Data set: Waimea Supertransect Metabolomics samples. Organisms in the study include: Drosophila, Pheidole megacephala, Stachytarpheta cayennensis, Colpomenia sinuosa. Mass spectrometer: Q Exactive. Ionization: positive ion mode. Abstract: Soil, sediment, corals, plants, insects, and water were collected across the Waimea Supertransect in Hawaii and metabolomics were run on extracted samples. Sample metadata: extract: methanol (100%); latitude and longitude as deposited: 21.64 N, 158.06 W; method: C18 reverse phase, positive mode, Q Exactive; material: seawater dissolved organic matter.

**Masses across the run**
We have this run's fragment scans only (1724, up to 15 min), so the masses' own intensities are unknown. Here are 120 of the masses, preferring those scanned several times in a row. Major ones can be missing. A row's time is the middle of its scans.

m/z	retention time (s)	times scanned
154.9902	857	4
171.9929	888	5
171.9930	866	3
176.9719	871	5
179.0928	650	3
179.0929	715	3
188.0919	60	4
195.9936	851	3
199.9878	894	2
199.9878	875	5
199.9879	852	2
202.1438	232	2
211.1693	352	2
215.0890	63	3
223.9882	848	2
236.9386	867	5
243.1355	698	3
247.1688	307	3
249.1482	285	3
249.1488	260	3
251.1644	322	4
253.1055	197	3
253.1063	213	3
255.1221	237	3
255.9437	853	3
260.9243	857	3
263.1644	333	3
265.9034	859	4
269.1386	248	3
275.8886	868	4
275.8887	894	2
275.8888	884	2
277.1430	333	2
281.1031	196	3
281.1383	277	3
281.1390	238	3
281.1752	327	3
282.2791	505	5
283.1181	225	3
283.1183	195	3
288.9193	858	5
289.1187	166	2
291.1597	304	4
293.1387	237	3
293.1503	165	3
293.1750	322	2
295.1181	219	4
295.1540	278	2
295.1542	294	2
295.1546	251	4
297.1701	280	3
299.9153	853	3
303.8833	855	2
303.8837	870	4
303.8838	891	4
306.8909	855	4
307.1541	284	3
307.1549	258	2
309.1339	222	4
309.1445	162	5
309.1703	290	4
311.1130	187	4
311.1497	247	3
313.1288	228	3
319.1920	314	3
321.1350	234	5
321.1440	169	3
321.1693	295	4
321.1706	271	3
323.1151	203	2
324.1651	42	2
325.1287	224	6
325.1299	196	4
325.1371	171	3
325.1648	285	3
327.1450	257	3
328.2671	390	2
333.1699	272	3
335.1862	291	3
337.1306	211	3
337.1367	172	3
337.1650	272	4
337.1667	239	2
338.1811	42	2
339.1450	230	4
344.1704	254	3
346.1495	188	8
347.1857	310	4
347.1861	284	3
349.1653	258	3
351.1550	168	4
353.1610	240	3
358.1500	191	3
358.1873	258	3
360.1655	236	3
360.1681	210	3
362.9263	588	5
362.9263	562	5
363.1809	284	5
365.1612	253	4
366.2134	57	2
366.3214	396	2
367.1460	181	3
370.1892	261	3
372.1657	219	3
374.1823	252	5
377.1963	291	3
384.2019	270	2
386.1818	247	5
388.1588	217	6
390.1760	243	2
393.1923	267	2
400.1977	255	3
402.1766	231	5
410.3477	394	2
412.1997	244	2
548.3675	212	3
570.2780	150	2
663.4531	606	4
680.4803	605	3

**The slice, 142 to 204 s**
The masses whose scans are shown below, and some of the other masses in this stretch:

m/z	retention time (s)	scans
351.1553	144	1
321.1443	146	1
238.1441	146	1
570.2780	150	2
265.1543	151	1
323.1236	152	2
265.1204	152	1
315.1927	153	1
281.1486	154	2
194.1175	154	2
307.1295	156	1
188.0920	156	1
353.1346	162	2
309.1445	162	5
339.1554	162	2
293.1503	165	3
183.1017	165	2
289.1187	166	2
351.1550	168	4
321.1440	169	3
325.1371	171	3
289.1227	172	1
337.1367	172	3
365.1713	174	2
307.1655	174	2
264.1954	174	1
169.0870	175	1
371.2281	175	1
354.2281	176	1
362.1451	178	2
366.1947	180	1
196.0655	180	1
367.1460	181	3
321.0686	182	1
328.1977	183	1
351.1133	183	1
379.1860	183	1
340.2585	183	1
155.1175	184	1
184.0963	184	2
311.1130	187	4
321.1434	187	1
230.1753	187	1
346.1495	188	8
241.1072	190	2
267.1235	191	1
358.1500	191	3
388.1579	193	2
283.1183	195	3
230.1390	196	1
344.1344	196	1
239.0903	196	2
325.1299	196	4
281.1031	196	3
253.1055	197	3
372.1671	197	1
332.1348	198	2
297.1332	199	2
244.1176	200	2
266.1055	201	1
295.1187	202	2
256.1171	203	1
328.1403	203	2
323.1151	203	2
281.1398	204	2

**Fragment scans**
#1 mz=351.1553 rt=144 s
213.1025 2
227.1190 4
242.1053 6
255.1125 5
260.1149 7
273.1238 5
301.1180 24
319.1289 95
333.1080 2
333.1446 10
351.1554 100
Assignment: Likely formula C17H22N2O6 ([M+H]+, ion C17H23N2O6+).
Annotated peaks:
m/z 255.1125 C15H15N2O2+
m/z 260.1149 C11H18NO6+ (loss of C6H5N)
m/z 273.1238 C15H17N2O3+ (loss of C2H6O3)
m/z 301.1180 C16H17N2O4+
m/z 319.1289 C16H19N2O5+ (loss of CH4O)
m/z 333.1446 C17H21N2O5+ (loss of H2O)
m/z 351.1554 C17H23N2O6+ precursor

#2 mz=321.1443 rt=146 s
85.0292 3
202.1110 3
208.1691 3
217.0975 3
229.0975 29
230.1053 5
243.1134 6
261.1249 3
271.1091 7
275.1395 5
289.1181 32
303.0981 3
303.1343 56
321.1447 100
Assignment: Ion formula C16H21N2O5+; adduct and structure open.
Annotated peaks:
m/z 85.0292 C4H5O2+
m/z 217.0975 C12H13N2O2+
m/z 229.0975 C13H13N2O2+ (loss of C3H8O3)
m/z 243.1134 C14H15N2O2+ (loss of C2H6O3)
m/z 261.1249 C14H17N2O3+ (loss of C2H4O2)
m/z 271.1091 C15H15N2O3+
m/z 275.1395 C15H19N2O3+ (loss of CH2O2)
m/z 289.1181 C15H17N2O4+ (loss of CH4O)
m/z 303.1343 C16H19N2O4+ (loss of H2O)
m/z 321.1447 C16H21N2O5+ precursor

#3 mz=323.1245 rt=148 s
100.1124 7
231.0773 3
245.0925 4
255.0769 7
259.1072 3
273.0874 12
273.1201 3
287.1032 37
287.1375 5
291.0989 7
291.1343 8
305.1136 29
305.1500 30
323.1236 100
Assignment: Ion formula C15H19N2O6+; adduct and structure open.
Annotated peaks:
m/z 100.1124 C6H14N+
m/z 231.0773 C12H11N2O3+ (loss of C3H8O3)
m/z 245.0925 C13H13N2O3+ (loss of C2H6O3)
m/z 255.0769 C14H11N2O3+
m/z 259.1072 C14H15N2O3+ (loss of CH2O2 + H2O)
m/z 273.0874 C14H13N2O4+
m/z 287.1032 C15H15N2O4+ (loss of 2 H2O)
m/z 291.0989 C14H15N2O5+ (loss of CH4O)
m/z 305.1136 C15H17N2O5+ (loss of H2O)
m/z 323.1236 C15H19N2O6+ precursor

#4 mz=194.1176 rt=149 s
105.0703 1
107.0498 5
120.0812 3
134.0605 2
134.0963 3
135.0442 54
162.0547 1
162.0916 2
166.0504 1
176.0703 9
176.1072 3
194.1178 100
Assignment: Ion formula C11H16NO2+; adduct and structure open.
Annotated peaks:
m/z 107.0498 C7H7O+ (loss of C4H9NO)
m/z 120.0812 C8H10N+ (loss of C3H6O2)
m/z 134.0963 C9H12N+ (loss of C2H4O2)
m/z 135.0442 C8H7O2+ (loss of C3H9N)
m/z 162.0916 C10H12NO+ (loss of CH4O)
m/z 176.1072 C11H14NO+ (loss of H2O)
m/z 194.1178 C11H16NO2+ precursor

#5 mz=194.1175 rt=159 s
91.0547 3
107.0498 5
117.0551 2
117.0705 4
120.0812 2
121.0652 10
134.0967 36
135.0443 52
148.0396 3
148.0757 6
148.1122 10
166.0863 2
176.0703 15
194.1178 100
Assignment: Likely formula C11H15NO2 ([M+H]+, ion C11H16NO2+).
Annotated peaks:
m/z 91.0547 C7H7+
m/z 107.0498 C7H7O+ (loss of C4H9NO)
m/z 117.0705 C9H9+ (loss of C2H7NO2)
m/z 120.0812 C8H10N+ (loss of C3H6O2)
m/z 121.0652 C8H9O+ (loss of C3H7NO)
m/z 134.0967 C9H12N+ (loss of C2H4O2)
m/z 135.0443 C8H7O2+ (loss of C3H9N)
m/z 148.0757 C9H10NO+ (loss of C2H6O)
m/z 148.1122 C10H14N+ (loss of CH2O2)
m/z 166.0863 C9H12NO2+ (loss of C2H4)
m/z 194.1178 C11H16NO2+ precursor

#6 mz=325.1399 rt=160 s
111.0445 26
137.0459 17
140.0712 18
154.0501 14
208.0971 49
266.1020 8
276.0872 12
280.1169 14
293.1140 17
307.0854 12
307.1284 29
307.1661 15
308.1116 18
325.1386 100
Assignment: Ion formula C15H21N2O6+; adduct and structure open.
Annotated peaks:
m/z 111.0445 C6H7O2+
m/z 137.0459 C4H9O5+
m/z 140.0712 C7H10NO2+
m/z 154.0501 C7H8NO3+
m/z 208.0971 C11H14NO3+
m/z 266.1020 C13H16NO5+ (loss of C2H5NO)
m/z 276.0872 C14H14NO5+
m/z 293.1140 C14H17N2O5+ (loss of CH4O)
m/z 307.1284 C15H19N2O5+ (loss of H2O)
m/z 325.1386 C15H21N2O6+ precursor

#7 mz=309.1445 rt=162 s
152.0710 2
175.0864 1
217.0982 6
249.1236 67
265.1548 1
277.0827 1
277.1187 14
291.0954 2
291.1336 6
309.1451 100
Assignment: Likely formula C15H20N2O5 ([M+H]+, ion C15H21N2O5+).
Annotated peaks:
m/z 217.0982 C12H13N2O2+ (loss of C3H8O3)
m/z 249.1236 C13H17N2O3+ (loss of C2H4O2)
m/z 277.1187 C14H17N2O4+ (loss of CH4O)
m/z 291.1336 C15H19N2O4+ (loss of H2O)
m/z 309.1451 C15H21N2O5+ precursor

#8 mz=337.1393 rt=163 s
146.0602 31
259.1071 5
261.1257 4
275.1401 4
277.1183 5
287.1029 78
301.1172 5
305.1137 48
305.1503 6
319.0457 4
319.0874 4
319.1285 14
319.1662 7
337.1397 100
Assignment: Likely formula C16H20N2O6 ([M+H]+, ion C16H21N2O6+).
Annotated peaks:
m/z 146.0602 C9H8NO+
m/z 259.1071 C14H15N2O3+ (loss of C2H6O3)
m/z 261.1257 C14H17N2O3+ (loss of C2H4O3)
m/z 275.1401 C15H19N2O3+ (loss of CH2O3)
m/z 277.1183 C14H17N2O4+ (loss of C2H4O2)
m/z 287.1029 C15H15N2O4+
m/z 305.1137 C15H17N2O5+ (loss of CH4O)
m/z 319.1285 C16H19N2O5+ (loss of H2O)
m/z 337.1397 C16H21N2O6+ precursor

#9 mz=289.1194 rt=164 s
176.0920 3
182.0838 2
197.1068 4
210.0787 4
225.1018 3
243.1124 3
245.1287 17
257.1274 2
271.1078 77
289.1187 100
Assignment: Likely formula C15H16N2O4 ([M+H]+, ion C15H17N2O4+).
Annotated peaks:
m/z 197.1068 C13H13N2+ (loss of C2H4O4)
m/z 243.1124 C14H15N2O2+ (loss of CH2O2)
m/z 245.1287 C14H17N2O2+ (loss of CO2)
m/z 271.1078 C15H15N2O3+ (loss of H2O)
m/z 289.1187 C15H17N2O4+ precursor

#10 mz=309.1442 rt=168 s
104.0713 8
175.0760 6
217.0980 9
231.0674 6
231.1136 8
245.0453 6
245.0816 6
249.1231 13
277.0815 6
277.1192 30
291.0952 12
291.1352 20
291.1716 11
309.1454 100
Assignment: Best ion formula, uncertain: C15H21N2O5+.
Annotated peaks:
m/z 104.0713 C4H10NO2+
m/z 175.0760 C11H11O2+
m/z 217.0980 C12H13N2O2+ (loss of C3H8O3)
m/z 231.1136 C13H15N2O2+ (loss of C2H6O3)
m/z 245.0816 C14H13O4+
m/z 249.1231 C13H17N2O3+ (loss of C2H4O2)
m/z 277.1192 C14H17N2O4+ (loss of CH4O)
m/z 291.1352 C15H19N2O4+ (loss of H2O)
m/z 309.1454 C15H21N2O5+ precursor

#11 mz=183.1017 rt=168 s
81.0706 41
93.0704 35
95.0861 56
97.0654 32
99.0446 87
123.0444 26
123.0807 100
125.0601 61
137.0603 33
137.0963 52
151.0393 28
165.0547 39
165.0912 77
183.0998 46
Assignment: Ion formula C10H15O3+; adduct and structure open. Possibly formed in the source.
Annotated peaks:
m/z 81.0706 C6H9+
m/z 93.0704 C7H9+ (loss of C3H6O3)
m/z 95.0861 C7H11+ (loss of C3H4O3)
m/z 97.0654 C6H9O+ (loss of C4H6O2)
m/z 99.0446 C5H7O2+ (loss of C5H8O)
m/z 123.0444 C7H7O2+ (loss of C3H8O)
m/z 123.0807 C8H11O+ (loss of C2H4O2)
m/z 125.0601 C7H9O2+ (loss of C3H6O)
m/z 137.0603 C8H9O2+ (loss of C2H6O)
m/z 137.0963 C9H13O+ (loss of CH2O2)
m/z 165.0912 C10H13O2+ (loss of H2O)

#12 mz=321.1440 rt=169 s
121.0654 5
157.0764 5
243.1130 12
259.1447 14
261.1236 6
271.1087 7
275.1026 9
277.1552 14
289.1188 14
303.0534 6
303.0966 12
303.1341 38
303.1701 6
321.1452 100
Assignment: Best ion formula, uncertain: C16H21N2O5+.
Annotated peaks:
m/z 121.0654 C8H9O+
m/z 157.0764 C10H9N2+
m/z 243.1130 C14H15N2O2+ (loss of C2H6O3)
m/z 259.1447 C15H19N2O2+ (loss of CH2O3)
m/z 261.1236 C14H17N2O3+ (loss of C2H4O2)
m/z 271.1087 C15H15N2O3+
m/z 275.1026 C14H15N2O4+ (loss of C2H6O)
m/z 277.1552 C15H21N2O3+ (loss of CO2)
m/z 289.1188 C15H17N2O4+ (loss of CH4O)
m/z 303.1341 C16H19N2O4+ (loss of H2O)
m/z 321.1452 C16H21N2O5+ precursor

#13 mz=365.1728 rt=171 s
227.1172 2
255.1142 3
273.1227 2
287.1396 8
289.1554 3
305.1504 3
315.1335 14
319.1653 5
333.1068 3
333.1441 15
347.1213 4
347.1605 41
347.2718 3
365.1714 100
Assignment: Ion formula C18H25N2O6+; adduct and structure open.
Annotated peaks:
m/z 255.1142 C15H15N2O2+
m/z 273.1227 C15H17N2O3+ (loss of C3H8O3)
m/z 287.1396 C16H19N2O3+ (loss of C2H6O3)
m/z 289.1554 C16H21N2O3+ (loss of C2H4O3)
m/z 305.1504 C16H21N2O4+ (loss of C2H4O2)
m/z 315.1335 C17H19N2O4+
m/z 319.1653 C17H23N2O4+ (loss of CH2O2)
m/z 333.1441 C17H21N2O5+ (loss of CH4O)
m/z 347.1605 C18H23N2O5+ (loss of H2O)
m/z 365.1714 C18H25N2O6+ precursor

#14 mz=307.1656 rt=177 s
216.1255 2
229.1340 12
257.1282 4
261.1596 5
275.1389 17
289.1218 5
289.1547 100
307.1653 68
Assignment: Ion formula C16H23N2O4+; adduct and structure open.
Annotated peaks:
m/z 229.1340 C14H17N2O+ (loss of C2H6O3)
m/z 261.1596 C15H21N2O2+ (loss of CH2O2)
m/z 275.1389 C15H19N2O3+ (loss of CH4O)
m/z 289.1547 C16H21N2O3+ (loss of H2O)
m/z 307.1653 C16H23N2O4+ precursor

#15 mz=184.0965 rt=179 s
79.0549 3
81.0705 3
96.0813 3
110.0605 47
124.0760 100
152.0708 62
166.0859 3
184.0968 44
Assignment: Ion formula C9H14NO3+; adduct and structure open.
Annotated peaks:
m/z 110.0605 C6H8NO+ (loss of C3H6O2)
m/z 124.0760 C7H10NO+ (loss of C2H4O2)
m/z 152.0708 C8H10NO2+ (loss of CH4O)
m/z 184.0968 C9H14NO3+ precursor

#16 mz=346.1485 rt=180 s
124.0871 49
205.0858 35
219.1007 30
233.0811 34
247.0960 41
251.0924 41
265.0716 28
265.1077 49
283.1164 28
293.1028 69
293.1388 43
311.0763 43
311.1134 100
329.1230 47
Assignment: Likely formula C15H20O8 ([M+NH4]+, ion C15H24NO8+).
Annotated peaks:
m/z 205.0858 C12H13O3+
m/z 233.0811 C13H13O4+
m/z 247.0960 C14H15O4+
m/z 251.0924 C13H15O5+
m/z 265.0716 C13H13O6+
m/z 265.1077 C14H17O5+
m/z 293.1028 C15H17O6+ (loss of 2 H2O + NH3)
m/z 311.1134 C15H19O7+ (loss of H2O + NH3)
m/z 329.1230 C15H21O8+ (loss of NH3)

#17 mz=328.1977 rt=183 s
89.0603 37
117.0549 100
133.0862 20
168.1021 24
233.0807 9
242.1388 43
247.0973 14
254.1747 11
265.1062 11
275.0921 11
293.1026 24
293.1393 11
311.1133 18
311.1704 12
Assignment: Best ion formula, uncertain: C13H30NO8+. A better scan would help confirm this.
Annotated peaks:
m/z 89.0603 C4H9O2+
m/z 117.0549 C5H9O3+
m/z 133.0862 C6H13O3+
m/z 168.1021 C9H14NO2+
m/z 242.1388 C12H20NO4+
m/z 311.1704 C13H27O8+ (loss of NH3)

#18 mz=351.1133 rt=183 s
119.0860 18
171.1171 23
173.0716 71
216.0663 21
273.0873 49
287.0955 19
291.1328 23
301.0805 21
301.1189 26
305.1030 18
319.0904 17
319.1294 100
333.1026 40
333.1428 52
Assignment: Precursor loses H2O to 333.1026. Small ions: 171.1171 C13H15+, 119.0860 C9H11+.

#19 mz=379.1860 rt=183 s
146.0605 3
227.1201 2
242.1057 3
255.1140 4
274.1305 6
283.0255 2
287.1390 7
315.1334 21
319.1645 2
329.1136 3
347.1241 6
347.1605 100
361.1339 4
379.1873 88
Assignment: Likely formula C19H26N2O6 ([M+H]+, ion C19H27N2O6+).
Annotated peaks:
m/z 274.1305 C12H20NO6+
m/z 287.1390 C16H19N2O3+ (loss of C3H8O3)
m/z 315.1334 C17H19N2O4+
m/z 347.1605 C18H23N2O5+ (loss of CH4O)
m/z 379.1873 C19H27N2O6+ precursor

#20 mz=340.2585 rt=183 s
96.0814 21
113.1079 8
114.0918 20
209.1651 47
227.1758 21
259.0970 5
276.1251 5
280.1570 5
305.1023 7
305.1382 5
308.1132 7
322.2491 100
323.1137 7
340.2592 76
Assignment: Tentatively O=C1CCCCCNC(=O)CCCCCNC(=O)CCCCCN1 (C18H33N3O3, [M+H]+). Class: Lactams.
Possible structures (probability):
O=C1CCCCCNC(=O)CCCCCNC(=O)CCCCCN1 as [M+H]+: 66%
6-[6-(6-aminohexanoylamino)hexanoylamino]hexanoic acid, NCCCCCC(=O)NCCCCCC(=O)NCCCCCC(=O)O as [M+H-H2O]+: 3%
not listed: 31%
Annotated peaks:
m/z 96.0814 C6H10N+
m/z 113.1079 C6H13N2+
m/z 114.0918 C6H12NO+
m/z 209.1651 C12H21N2O+
m/z 227.1758 C12H23N2O2+
m/z 322.2491 C18H32N3O2+ (loss of H2O)
m/z 340.2592 C18H34N3O3+ precursor

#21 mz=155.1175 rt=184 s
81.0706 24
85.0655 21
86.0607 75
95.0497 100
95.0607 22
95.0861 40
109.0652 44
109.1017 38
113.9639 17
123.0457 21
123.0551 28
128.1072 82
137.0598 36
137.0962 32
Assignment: Best ion formula, uncertain: C8H15N2O+.
Annotated peaks:
m/z 81.0706 C6H9+ (loss of C2H6N2O)
m/z 85.0655 C5H9O+ (loss of C3H6N2)
m/z 86.0607 C4H8NO+ (loss of C4H7N)
m/z 95.0497 C6H7O+ (loss of C2H8N2)
m/z 95.0607 C5H7N2+ (loss of C3H8O)
m/z 95.0861 C7H11+ (loss of CH4N2O)
m/z 109.0652 C7H9O+ (loss of CH6N2)
m/z 128.1072 C7H14NO+ (loss of HCN)

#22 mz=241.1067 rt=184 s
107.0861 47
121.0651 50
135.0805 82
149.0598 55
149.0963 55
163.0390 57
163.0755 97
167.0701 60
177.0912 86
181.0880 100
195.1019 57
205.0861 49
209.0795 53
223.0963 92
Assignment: Likely formula C12H16O5 ([M+H]+, ion C12H17O5+). A better scan would help confirm this.
Possible structures for C12H16O5 [M+H]+ (probability):
CMPF, CCCc1oc(CCC(=O)O)c(C(=O)O)c1C: 14%
2-carboxyethyl-5-furanpentanoic acid, O=C(O)CCCCc1ccc(CCC(=O)O)o1: 5%
3,4-dimethyl-5-carboxyethyl-2-furanpropanoic acid, Cc1c(CCC(=O)O)oc(CCC(=O)O)c1C: 5%
3-methyl-5-carboxypropyl-2-furanpropanoic acid, Cc1cc(CCCC(=O)O)oc1CCC(=O)O: 5%
not listed: 71%
Annotated peaks:
m/z 107.0861 C8H11+
m/z 121.0651 C8H9O+
m/z 135.0805 C9H11O+
m/z 149.0598 C9H9O2+ (loss of C3H8O3)
m/z 149.0963 C10H13O+ (loss of C2H4O4)
m/z 163.0390 C9H7O3+
m/z 163.0755 C10H11O2+ (loss of C2H6O3)
m/z 167.0701 C9H11O3+ (loss of C3H6O2)
m/z 177.0912 C11H13O2+ (loss of CH2O2 + H2O)
m/z 195.1019 C11H15O3+ (loss of CH2O2)
m/z 205.0861 C12H13O3+ (loss of 2 H2O)
m/z 223.0963 C12H15O4+ (loss of H2O)

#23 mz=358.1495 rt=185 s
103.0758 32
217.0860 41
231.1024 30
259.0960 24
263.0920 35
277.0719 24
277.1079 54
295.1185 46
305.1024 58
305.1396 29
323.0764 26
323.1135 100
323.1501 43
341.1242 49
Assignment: Likely metal adduct ion.

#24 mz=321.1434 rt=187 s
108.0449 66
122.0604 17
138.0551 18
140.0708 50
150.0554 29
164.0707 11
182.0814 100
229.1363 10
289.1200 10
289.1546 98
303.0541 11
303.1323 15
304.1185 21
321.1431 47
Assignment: Ion formula C16H21N2O5+; adduct and structure open. A better scan would help confirm this.
Annotated peaks:
m/z 108.0449 C6H6NO+
m/z 122.0604 C7H8NO+
m/z 138.0551 C7H8NO2+
m/z 140.0708 C7H10NO2+
m/z 150.0554 C8H8NO2+
m/z 164.0707 C9H10NO2+
m/z 182.0814 C9H12NO3+
m/z 289.1200 C15H17N2O4+ (loss of CH4O)
m/z 304.1185 C16H18NO5+ (loss of NH3)
m/z 321.1431 C16H21N2O5+ precursor

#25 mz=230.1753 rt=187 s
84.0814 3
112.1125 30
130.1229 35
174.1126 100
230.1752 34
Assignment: Likely Icaridin, CCC(C)OC(=O)N1CCCCC1CCO (C12H23NO3, [M+H]+). Class: Piperidines.
Possible structures for C12H23NO3 [M+H]+ (probability):
Icaridin, CCC(C)OC(=O)N1CCCCC1CCO: 81%
not listed: 19%
Annotated peaks:
m/z 112.1125 C7H14N+
m/z 130.1229 C7H16NO+
m/z 174.1126 C8H16NO3+ (loss of C4H8)
m/z 230.1752 C12H24NO3+ precursor

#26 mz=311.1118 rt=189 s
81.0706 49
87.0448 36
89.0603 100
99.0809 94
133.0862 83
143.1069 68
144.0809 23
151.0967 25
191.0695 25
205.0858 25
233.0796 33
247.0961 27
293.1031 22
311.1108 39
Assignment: Elutes with scan 16, and together they fit one molecule, C15H20O8, as [M+NH4]+ there and [M+H-H2O]+ here. That would make the ion C15H19O7+.
Annotated peaks:
m/z 81.0706 C6H9+
m/z 87.0448 C4H7O2+
m/z 89.0603 C4H9O2+
m/z 99.0809 C6H11O+
m/z 133.0862 C6H13O3+
m/z 143.1069 C8H15O2+
m/z 205.0858 C12H13O3+
m/z 247.0961 C14H15O4+ (loss of CH2O2 + H2O)
m/z 293.1031 C15H17O6+ (loss of H2O)
m/z 311.1108 C15H19O7+ precursor

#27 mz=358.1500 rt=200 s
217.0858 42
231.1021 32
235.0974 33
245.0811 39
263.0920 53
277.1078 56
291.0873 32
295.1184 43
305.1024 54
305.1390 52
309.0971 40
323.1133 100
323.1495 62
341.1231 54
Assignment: Likely formula C16H20O8 ([M+NH4]+, ion C16H24NO8+).
Annotated peaks:
m/z 217.0858 C13H13O3+
m/z 231.1021 C14H15O3+
m/z 235.0974 C13H15O4+
m/z 245.0811 C14H13O4+
m/z 263.0920 C14H15O5+
m/z 277.1078 C15H17O5+
m/z 291.0873 C15H15O6+
m/z 295.1184 C15H19O6+ (loss of CH5NO2)
m/z 305.1024 C16H17O6+ (loss of 2 H2O + NH3)
m/z 309.0971 C15H17O7+
m/z 323.1133 C16H19O7+ (loss of H2O + NH3)
m/z 341.1231 C16H21O8+ (loss of NH3)

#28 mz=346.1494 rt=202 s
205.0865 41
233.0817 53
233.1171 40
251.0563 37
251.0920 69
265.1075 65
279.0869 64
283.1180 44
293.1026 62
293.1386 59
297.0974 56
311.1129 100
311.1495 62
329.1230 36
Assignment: Likely formula C15H20O8 ([M+NH4]+, ion C15H24NO8+).
Annotated peaks:
m/z 205.0865 C12H13O3+
m/z 233.0817 C13H13O4+
m/z 233.1171 C14H17O3+
m/z 251.0563 C12H11O6+
m/z 251.0920 C13H15O5+
m/z 265.1075 C14H17O5+
m/z 279.0869 C14H15O6+
m/z 283.1180 C14H19O6+ (loss of CH5NO2)
m/z 293.1026 C15H17O6+ (loss of 2 H2O + NH3)
m/z 297.0974 C14H17O7+
m/z 311.1129 C15H19O7+ (loss of H2O + NH3)
m/z 329.1230 C15H21O8+ (loss of NH3)

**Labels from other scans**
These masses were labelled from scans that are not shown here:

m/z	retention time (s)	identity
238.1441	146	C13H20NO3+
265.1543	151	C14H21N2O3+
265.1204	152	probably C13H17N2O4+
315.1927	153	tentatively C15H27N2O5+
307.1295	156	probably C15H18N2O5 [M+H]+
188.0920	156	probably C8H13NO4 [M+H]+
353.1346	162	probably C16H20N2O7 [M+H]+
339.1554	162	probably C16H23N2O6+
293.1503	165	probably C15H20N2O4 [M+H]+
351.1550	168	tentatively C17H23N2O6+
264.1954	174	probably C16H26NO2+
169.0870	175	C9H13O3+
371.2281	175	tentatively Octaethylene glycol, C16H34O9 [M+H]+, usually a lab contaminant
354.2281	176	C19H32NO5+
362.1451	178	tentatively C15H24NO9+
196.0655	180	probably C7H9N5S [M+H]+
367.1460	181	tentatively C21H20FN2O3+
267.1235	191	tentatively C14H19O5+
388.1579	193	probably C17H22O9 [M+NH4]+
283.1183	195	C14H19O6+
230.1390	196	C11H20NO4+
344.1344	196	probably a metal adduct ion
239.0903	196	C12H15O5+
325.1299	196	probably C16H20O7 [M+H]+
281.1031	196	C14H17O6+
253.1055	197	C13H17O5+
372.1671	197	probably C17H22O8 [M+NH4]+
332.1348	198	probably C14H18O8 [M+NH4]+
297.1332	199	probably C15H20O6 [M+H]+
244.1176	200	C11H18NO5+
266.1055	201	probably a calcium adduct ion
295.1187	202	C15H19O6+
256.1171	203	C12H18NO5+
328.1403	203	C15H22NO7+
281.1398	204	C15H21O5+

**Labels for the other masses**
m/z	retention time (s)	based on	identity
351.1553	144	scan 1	probably C17H22N2O6 [M+H]+
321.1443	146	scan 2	C16H21N2O5+
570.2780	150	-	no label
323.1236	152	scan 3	C15H19N2O6+
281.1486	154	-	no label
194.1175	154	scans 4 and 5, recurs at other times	probably C11H15NO2 [M+H]+ (perhaps background, or a peak's tail)
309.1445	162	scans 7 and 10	probably C15H20N2O5 [M+H]+
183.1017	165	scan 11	C10H15O3+
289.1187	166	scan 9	probably C15H16N2O4 [M+H]+
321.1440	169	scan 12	tentatively C16H21N2O5+
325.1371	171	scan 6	C15H21N2O6+
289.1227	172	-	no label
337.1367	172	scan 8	probably C16H20N2O6 [M+H]+
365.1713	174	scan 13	C18H25N2O6+
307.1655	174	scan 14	C16H23N2O4+
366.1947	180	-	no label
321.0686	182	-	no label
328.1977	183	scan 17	tentatively C13H30NO8+
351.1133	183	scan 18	no label
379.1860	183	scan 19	probably C19H26N2O6 [M+H]+
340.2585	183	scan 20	tentatively O=C1CCCCCNC(=O)CCCCCNC(=O)CCCCCN1, C18H33N3O3 [M+H]+, usually a lab contaminant
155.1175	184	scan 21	tentatively C8H15N2O+
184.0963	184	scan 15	C9H14NO3+
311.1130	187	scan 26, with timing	probably [M+H-H2O]+ of the molecule that gives 346.1495 (C15H20O8)
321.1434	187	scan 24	probably C16H21N2O5+
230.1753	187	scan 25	likely Icaridin, C12H23NO3 [M+H]+
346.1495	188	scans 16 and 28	probably C15H20O8 [M+NH4]+
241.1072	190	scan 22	probably C12H16O5 [M+H]+
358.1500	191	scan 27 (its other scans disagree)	probably C16H20O8 [M+NH4]+
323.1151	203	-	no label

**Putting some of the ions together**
- At 188 s, 2 masses probably come from one molecule, C15H20O8: 346.1495 [M+NH4]+ and 311.1130 [M+H-H2O]+.